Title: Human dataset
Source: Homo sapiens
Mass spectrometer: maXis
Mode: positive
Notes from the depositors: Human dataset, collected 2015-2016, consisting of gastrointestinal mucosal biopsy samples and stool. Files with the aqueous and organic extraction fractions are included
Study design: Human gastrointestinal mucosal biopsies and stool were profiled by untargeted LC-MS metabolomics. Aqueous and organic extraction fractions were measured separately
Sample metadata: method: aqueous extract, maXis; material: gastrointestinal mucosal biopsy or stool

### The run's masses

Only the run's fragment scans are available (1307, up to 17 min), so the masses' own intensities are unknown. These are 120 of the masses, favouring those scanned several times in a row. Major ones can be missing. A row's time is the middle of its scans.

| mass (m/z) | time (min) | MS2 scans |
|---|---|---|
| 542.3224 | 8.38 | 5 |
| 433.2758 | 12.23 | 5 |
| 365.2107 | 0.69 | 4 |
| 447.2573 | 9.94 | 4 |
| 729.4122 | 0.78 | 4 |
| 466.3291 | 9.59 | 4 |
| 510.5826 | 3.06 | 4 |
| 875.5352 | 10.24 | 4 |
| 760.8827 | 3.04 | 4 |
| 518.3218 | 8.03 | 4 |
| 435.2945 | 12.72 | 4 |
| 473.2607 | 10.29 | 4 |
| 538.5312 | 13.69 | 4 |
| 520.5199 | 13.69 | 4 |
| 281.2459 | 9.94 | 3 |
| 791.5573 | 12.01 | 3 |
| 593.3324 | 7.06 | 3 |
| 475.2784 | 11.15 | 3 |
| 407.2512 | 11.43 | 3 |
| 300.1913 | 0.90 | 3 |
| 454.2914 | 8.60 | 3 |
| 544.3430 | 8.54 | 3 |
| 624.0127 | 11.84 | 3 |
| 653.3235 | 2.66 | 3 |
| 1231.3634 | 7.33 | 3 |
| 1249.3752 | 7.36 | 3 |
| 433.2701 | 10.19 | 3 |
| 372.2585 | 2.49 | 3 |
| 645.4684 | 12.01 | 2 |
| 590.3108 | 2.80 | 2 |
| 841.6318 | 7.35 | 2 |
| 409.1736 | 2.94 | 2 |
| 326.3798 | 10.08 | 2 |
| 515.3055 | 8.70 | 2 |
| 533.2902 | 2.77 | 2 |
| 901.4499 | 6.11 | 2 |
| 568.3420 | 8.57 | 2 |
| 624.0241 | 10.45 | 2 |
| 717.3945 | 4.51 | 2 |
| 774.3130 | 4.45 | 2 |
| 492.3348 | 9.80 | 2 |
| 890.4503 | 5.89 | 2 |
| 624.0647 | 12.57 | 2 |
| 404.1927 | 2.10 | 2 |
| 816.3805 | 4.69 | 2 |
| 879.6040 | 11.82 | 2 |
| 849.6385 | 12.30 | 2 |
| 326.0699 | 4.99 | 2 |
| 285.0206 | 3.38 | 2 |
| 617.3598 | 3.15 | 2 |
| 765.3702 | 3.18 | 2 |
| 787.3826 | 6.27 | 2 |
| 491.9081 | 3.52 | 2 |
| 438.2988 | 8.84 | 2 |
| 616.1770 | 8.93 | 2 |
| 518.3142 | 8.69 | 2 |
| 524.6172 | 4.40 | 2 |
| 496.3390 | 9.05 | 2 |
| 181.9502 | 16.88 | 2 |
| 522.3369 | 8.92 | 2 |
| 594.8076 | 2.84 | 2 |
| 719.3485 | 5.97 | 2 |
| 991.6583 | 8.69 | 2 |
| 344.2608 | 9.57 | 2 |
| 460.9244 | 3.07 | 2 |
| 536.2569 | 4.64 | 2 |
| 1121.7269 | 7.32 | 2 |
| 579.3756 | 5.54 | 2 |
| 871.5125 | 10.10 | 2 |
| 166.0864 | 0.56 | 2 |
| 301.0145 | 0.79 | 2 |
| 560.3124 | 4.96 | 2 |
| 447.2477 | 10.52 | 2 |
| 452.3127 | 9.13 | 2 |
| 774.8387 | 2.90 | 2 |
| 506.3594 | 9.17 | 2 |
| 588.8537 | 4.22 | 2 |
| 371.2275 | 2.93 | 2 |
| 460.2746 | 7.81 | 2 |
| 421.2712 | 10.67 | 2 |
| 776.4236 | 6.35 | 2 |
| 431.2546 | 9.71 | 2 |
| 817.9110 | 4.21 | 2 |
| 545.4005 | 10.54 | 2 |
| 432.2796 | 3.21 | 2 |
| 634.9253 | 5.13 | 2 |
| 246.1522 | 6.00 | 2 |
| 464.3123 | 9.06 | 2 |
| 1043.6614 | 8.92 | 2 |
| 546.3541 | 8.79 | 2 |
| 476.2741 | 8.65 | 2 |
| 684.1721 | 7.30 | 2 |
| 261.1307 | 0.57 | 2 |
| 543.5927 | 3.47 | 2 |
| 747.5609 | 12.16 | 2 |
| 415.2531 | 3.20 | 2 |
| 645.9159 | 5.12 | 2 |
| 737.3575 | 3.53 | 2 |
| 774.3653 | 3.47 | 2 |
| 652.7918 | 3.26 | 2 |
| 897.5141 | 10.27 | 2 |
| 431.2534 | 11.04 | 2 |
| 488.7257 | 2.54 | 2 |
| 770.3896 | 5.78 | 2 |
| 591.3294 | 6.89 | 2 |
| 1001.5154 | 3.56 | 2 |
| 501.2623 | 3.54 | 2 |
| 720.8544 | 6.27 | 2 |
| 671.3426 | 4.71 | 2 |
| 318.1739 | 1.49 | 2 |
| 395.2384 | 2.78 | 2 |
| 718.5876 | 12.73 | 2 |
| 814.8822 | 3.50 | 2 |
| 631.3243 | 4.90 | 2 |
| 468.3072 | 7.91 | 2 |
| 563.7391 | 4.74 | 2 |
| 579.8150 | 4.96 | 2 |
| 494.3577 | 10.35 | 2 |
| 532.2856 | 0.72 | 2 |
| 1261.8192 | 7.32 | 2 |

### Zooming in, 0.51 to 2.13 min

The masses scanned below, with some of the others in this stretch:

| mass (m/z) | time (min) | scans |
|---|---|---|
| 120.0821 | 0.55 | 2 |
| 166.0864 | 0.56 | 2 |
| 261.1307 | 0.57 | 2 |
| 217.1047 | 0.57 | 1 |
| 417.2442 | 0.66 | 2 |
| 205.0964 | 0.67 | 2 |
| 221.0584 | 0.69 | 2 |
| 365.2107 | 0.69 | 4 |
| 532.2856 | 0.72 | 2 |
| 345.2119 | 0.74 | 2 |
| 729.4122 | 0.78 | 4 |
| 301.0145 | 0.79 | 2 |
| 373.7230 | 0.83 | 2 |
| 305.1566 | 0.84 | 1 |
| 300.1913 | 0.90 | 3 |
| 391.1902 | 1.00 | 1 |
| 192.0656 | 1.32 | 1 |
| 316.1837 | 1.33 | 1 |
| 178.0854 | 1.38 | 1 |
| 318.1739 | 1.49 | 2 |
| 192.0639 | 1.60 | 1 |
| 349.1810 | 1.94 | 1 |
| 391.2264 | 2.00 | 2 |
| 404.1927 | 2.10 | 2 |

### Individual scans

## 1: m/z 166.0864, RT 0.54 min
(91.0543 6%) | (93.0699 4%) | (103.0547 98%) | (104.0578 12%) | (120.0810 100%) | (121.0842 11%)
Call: The ion is C9H12NO2+.
Peak assignments:
- 91.0543 = C7H7+ (C2H5NO2 lost)
- 93.0699 = C7H9+ (C2H3NO2 lost)
- 103.0547 = C8H7+ (CH5NO2 lost)

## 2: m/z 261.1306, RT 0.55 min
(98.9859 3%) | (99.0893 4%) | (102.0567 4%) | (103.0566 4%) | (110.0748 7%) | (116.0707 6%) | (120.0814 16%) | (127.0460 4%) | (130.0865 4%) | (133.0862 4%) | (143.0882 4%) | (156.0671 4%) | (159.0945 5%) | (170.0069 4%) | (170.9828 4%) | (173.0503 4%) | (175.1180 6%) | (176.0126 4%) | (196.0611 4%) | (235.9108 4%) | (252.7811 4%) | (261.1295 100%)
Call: Fragments with one fitting formula: 116.0707 C5H10NO2+.

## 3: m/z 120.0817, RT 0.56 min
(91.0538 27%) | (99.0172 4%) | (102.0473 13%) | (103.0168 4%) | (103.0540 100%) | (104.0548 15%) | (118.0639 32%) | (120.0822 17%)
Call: The ion is C8H10N+.
Peak assignments:
- 91.0538 = C7H7+ (CH3N lost)
- 103.0540 = C8H7+ (NH3 lost)

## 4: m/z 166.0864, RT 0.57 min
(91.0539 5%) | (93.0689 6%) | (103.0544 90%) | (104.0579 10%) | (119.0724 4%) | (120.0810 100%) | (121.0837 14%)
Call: The ion is C9H12NO2+. Class: Carboxylic acids and derivatives.
Peak assignments:
- 91.0539 = C7H7+ (C2H5NO2 lost)
- 93.0689 = C7H9+ (C2H3NO2 lost)
- 103.0544 = C8H7+ (CH5NO2 lost)

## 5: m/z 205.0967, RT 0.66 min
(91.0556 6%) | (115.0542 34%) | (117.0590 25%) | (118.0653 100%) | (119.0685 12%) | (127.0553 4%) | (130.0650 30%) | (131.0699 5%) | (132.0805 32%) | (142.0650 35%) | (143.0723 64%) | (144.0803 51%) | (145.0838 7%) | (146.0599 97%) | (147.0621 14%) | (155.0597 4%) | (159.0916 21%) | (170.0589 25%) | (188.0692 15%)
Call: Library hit: Tryptophan; C11H12N2O2; [M+H]+; NC(Cc1c[nH]c2ccccc12)C(=O)O. Compound class: Indoles and derivatives.
Peak assignments:
- 115.0542 = C9H7+ (C2H6N2O2 lost)
- 118.0653 = C8H8N+ (*c1c[nH]c2ccccc12)
- 127.0553 = C10H7+ (CH6N2O2 lost)
- 130.0650 = C9H8N+ indolylmethyl (quinolinium)
- 132.0805 = C9H10N+ (*Cc1c[nH]c2ccccc12)
- 142.0650 = C10H8N+ (CH5NO2 lost)
- 144.0803 = C10H10N+ (CH3NO2 lost)
- 146.0599 = C9H8NO+ (C2H5NO lost)
- 159.0916 = C10H11N2+ tryptophan immonium
- 170.0589 = C11H8NO+ (H2O + NH3 lost)
- 188.0692 = C11H10NO2+ (NH3 lost)

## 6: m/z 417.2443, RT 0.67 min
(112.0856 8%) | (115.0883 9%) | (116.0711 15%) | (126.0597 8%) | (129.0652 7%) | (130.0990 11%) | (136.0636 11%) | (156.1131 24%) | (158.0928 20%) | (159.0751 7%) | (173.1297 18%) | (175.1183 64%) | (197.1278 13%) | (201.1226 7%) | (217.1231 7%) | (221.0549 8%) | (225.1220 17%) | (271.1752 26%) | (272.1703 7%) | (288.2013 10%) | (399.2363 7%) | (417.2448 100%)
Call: C17H33N6O6+; most likely C17H32N6O6 as [M+H]+. No structure assigned. Class: Polypeptides.
Peak assignments:
- 112.0856 = C5H10N3+
- 116.0711 = C5H10NO2+
- 129.0652 = C5H9N2O2+
- 156.1131 = C7H14N3O+
- 158.0928 = C6H12N3O2+
- 173.1297 = C8H17N2O2+
- 175.1183 = C6H15N4O2+
- 197.1278 = C10H17N2O2+
- 201.1226 = C9H17N2O3+
- 225.1220 = C11H17N2O3+
- 271.1752 = C12H23N4O3+
- 272.1703 = C11H22N5O3+
- 288.2013 = C12H26N5O3+
- 399.2363 = C17H31N6O5+ (H2O lost)
- 417.2448 = C17H33N6O6+ precursor

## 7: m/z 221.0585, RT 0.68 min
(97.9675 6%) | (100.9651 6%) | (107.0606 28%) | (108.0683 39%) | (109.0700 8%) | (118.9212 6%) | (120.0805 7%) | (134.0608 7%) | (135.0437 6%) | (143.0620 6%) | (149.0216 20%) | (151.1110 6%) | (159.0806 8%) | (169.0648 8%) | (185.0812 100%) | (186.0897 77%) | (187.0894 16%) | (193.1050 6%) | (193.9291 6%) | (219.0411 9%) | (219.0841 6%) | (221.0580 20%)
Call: C10H10ClN4+; most likely C10H9ClN4 as [M+H]+. No structure assigned.
Peak assignments:
- 107.0606 = C6H7N2+
- 185.0812 = C10H9N4+ (HCl lost)
- 221.0580 = C10H10ClN4+ precursor
Ranked candidates for C10H9ClN4 [M+H]+:
- 4-N-(6-chloropyridazin-3-yl)benzene-1,4-diamine, Nc1ccc(Nc2ccc(Cl)nn2)cc1 (22%)
- none of these (78%)

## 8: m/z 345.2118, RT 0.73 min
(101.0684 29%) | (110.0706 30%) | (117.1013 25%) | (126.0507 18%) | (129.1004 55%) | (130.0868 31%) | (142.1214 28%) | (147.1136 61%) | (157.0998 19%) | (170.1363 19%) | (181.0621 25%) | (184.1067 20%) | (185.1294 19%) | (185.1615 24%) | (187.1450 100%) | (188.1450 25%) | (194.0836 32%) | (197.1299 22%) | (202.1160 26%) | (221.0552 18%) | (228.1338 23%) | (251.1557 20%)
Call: Ion formula probably C15H29N4O5+. The call may need more than this one scan.
Peak assignments:
- 110.0706 = C5H8N3+
- 117.1013 = C5H13N2O+
- 130.0868 = C6H12NO2+
- 147.1136 = C6H15N2O2+
- 157.0998 = C12H13+
- 181.0621 = C8H9N2O3+
- 184.1067 = C8H14N3O2+
- 185.1294 = C9H17N2O2+
- 187.1450 = C9H19N2O2+
- 197.1299 = C10H17N2O2+
- 228.1338 = C10H18N3O3+
Ranked candidates for C15H28N4O5 [M+H]+:
- Val-Gln-Val, CC(C)C(N)C(=O)NC(CCC(N)=O)C(=O)NC(C(=O)O)C(C)C (26%)
- none of these (74%)

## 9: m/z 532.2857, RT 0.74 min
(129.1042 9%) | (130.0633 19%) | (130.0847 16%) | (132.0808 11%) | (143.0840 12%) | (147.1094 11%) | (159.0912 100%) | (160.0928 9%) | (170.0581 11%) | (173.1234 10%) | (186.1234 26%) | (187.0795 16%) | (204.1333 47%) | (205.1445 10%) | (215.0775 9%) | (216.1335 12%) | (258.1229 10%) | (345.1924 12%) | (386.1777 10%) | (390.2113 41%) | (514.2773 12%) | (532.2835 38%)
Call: Ion formula probably C25H38N7O6+.
Peak assignments:
- 132.0808 = C9H10N+
- 143.0840 = C11H11+
- 159.0912 = C10H11N2+
- 186.1234 = C8H16N3O2+
- 204.1333 = C8H18N3O3+
- 215.0775 = C7H11N4O4+
- 216.1335 = C9H18N3O3+
- 258.1229 = C14H16N3O2+
- 345.1924 = C18H25N4O3+
- 386.1777 = C14H24N7O6+
- 514.2773 = C25H36N7O5+ (H2O lost)
- 532.2835 = C25H38N7O6+ precursor
Ranked candidates for C25H37N7O6 [M+H]+:
- CC(N)C(=O)NC(C)C(=O)NC(Cc1c[nH]c2ccccc12)C(=O)NCC(=O)NC(CCCCN)C(=O)O (16%)
- none of these (84%)

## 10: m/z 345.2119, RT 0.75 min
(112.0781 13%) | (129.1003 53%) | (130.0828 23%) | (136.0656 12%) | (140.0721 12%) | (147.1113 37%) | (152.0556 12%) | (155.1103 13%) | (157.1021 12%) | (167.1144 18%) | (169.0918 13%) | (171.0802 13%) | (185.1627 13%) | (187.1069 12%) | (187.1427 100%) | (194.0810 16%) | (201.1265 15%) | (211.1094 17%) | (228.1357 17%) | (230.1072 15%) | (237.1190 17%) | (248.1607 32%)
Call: Ion formula probably C15H29N4O5+. The call may need more than this one scan.
Peak assignments:
- 147.1113 = C6H15N2O2+
- 152.0556 = C4H10NO5+
- 157.1021 = C12H13+
- 167.1144 = C4H15N4O3+
- 171.0802 = C12H11O+
- 187.1069 = C8H15N2O3+
- 187.1427 = C9H19N2O2+
- 237.1190 = C7H17N4O5+
- 248.1607 = C10H22N3O4+ (C5H7NO lost)

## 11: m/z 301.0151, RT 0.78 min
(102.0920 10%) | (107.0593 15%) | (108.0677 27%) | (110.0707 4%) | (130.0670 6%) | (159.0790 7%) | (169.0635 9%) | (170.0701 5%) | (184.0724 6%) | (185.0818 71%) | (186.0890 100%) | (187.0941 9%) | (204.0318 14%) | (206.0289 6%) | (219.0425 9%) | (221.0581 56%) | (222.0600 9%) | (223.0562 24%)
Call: Precursor loses SO3 to 221.0581. Tentative formulas, best first: C10H10ClN4O3S+ 0.12.

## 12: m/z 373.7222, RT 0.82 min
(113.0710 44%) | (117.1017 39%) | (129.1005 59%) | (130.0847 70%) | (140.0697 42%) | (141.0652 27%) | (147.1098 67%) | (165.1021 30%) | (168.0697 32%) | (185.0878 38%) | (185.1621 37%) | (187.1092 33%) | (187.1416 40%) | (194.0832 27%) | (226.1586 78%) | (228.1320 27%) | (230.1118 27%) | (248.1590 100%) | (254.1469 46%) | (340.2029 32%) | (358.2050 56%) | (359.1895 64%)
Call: Fragments with one fitting formula: 117.1017 C5H13N2O+, 113.0710 C5H9N2O+.

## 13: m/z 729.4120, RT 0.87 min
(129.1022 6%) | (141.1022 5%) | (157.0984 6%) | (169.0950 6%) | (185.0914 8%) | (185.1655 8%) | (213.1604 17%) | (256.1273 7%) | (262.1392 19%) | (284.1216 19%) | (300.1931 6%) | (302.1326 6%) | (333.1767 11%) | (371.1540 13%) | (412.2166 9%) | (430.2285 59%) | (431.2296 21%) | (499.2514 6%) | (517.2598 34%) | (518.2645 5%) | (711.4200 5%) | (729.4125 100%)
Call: C32H57N8O11+; most likely C32H56N8O11 as [M+H]+. No structure assigned.
Peak assignments:
- 141.1022 = C7H13N2O+
- 185.0914 = C8H13N2O3+
- 185.1655 = C10H21N2O+
- 213.1604 = C11H21N2O2+
- 729.4125 = C32H57N8O11+ precursor

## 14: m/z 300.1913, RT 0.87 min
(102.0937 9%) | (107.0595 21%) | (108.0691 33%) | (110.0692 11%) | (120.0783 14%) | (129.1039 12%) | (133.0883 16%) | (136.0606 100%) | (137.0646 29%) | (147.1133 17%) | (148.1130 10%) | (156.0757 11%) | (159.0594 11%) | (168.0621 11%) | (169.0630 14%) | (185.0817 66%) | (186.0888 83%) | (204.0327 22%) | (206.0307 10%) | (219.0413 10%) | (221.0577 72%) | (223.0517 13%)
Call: Fragments with one fitting formula: 148.1130 C10H14N+.

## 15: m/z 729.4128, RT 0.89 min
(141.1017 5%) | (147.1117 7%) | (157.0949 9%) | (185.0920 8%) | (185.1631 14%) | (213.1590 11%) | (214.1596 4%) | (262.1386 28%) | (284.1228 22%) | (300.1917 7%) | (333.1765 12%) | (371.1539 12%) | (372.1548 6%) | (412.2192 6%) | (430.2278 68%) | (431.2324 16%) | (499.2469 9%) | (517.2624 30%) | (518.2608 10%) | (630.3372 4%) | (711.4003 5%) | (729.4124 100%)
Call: C32H57N8O11+; most likely C32H56N8O11 as [M+H]+. No structure assigned.
Peak assignments:
- 141.1017 = C7H13N2O+
- 147.1117 = C6H15N2O2+
- 185.0920 = C8H13N2O3+
- 213.1590 = C11H21N2O2+
- 518.2608 = C24H40NO11+
- 630.3372 = C28H48N5O11+ (C4H9N3 lost)
- 711.4003 = C32H55N8O10+ (H2O lost)
- 729.4124 = C32H57N8O11+ precursor

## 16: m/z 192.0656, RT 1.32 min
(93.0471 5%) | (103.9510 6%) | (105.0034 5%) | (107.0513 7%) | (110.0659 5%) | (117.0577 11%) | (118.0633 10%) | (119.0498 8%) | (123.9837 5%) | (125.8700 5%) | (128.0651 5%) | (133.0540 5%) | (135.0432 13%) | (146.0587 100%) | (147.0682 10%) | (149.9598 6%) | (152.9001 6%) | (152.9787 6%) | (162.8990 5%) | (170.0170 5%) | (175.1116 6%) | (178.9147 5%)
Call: C10H10NO3+; most likely C10H9NO3 as [M+H]+. No structure assigned. Class: Indoles and derivatives.
Peak assignments:
- 119.0498 = C8H7O+ (C2H3NO2 lost)
- 135.0432 = C8H7O2+ (C2H3NO lost)
- 146.0587 = C9H8NO+ (CH2O2 lost)

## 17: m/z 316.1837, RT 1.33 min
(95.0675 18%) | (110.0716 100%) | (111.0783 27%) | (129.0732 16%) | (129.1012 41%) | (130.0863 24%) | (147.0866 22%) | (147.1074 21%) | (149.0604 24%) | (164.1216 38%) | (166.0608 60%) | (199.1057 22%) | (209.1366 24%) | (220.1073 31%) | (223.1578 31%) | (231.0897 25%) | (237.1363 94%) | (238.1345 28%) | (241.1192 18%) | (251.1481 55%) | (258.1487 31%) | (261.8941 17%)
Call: Ion formula probably C14H26N3O5+. The call may need more than this one scan.
Peak assignments:
- 110.0716 = C5H8N3+
- 130.0863 = C6H12NO2+
- 149.0604 = C9H9O2+
- 166.0608 = C7H8N3O2+
- 220.1073 = C11H14N3O2+
- 241.1192 = C11H17N2O4+ (C3H9NO lost)

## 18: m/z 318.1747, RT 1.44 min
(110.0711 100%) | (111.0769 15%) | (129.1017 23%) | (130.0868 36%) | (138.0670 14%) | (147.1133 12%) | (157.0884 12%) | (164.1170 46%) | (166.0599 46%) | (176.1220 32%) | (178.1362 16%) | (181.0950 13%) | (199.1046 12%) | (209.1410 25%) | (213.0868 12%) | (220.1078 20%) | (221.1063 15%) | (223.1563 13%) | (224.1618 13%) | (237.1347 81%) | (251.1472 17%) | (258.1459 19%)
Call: Unassigned.

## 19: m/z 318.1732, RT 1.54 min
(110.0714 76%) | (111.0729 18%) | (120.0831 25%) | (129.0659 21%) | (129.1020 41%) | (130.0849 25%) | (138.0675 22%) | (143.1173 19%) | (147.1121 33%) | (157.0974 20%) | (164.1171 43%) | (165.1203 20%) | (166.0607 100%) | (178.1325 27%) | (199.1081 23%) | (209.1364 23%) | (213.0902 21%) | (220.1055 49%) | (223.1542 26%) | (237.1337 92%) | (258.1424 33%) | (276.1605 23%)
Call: Fragments with one fitting formula: 147.1121 C6H15N2O2+.

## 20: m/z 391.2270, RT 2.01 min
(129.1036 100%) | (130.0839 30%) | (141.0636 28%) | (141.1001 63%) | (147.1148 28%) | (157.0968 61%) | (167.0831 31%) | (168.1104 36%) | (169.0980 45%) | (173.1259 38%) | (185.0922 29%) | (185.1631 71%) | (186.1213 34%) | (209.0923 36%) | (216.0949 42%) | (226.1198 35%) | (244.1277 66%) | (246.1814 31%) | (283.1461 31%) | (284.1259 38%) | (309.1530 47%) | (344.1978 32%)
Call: Not annotated.

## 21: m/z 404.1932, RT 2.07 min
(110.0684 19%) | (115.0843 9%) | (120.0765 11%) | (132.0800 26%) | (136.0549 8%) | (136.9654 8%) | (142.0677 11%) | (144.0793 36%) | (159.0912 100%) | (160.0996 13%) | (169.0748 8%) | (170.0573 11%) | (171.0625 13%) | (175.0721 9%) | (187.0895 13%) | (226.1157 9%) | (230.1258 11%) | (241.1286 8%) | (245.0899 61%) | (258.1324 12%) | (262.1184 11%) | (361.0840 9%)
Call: Ion formula probably C19H26N5O5+.
Peak assignments:
- 132.0800 = C9H10N+
- 144.0793 = C10H10N+
- 159.0912 = C10H11N2+
- 169.0748 = C11H9N2+
- 175.0721 = C6H11N2O4+
- 226.1157 = C5H16N5O5+
- 241.1286 = C10H17N4O3+
- 262.1184 = C13H16N3O3+

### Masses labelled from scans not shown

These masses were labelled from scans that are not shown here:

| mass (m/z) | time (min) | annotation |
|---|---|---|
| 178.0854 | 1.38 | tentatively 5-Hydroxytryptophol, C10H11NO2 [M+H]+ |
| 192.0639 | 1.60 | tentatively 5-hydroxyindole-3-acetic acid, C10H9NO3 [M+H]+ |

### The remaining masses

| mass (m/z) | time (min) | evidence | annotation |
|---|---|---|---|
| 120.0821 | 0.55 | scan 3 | C8H10N+ |
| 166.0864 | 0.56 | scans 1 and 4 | C9H12NO2+ |
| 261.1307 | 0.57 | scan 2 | unassigned |
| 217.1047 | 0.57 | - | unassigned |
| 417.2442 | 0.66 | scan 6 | probably C17H32N6O6 [M+H]+ |
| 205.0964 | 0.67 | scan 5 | putatively Tryptophan, C11H12N2O2 [M+H]+ |
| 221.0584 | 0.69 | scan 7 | probably C10H9ClN4 [M+H]+ |
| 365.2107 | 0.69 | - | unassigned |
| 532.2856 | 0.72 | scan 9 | tentatively C25H38N7O6+ |
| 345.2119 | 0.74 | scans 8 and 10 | tentatively C15H29N4O5+ |
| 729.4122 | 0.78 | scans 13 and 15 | probably C32H56N8O11 [M+H]+ |
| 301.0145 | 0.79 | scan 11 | unassigned |
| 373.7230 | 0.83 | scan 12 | unassigned |
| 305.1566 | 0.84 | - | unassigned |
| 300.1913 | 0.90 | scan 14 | unassigned |
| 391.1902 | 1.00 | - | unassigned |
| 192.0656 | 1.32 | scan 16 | probably C10H9NO3 [M+H]+ |
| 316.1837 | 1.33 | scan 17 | tentatively C14H26N3O5+ |
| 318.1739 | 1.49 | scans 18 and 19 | unassigned |
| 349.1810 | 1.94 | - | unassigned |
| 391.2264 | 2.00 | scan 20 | unassigned |
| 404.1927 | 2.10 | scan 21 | tentatively C19H26N5O5+ |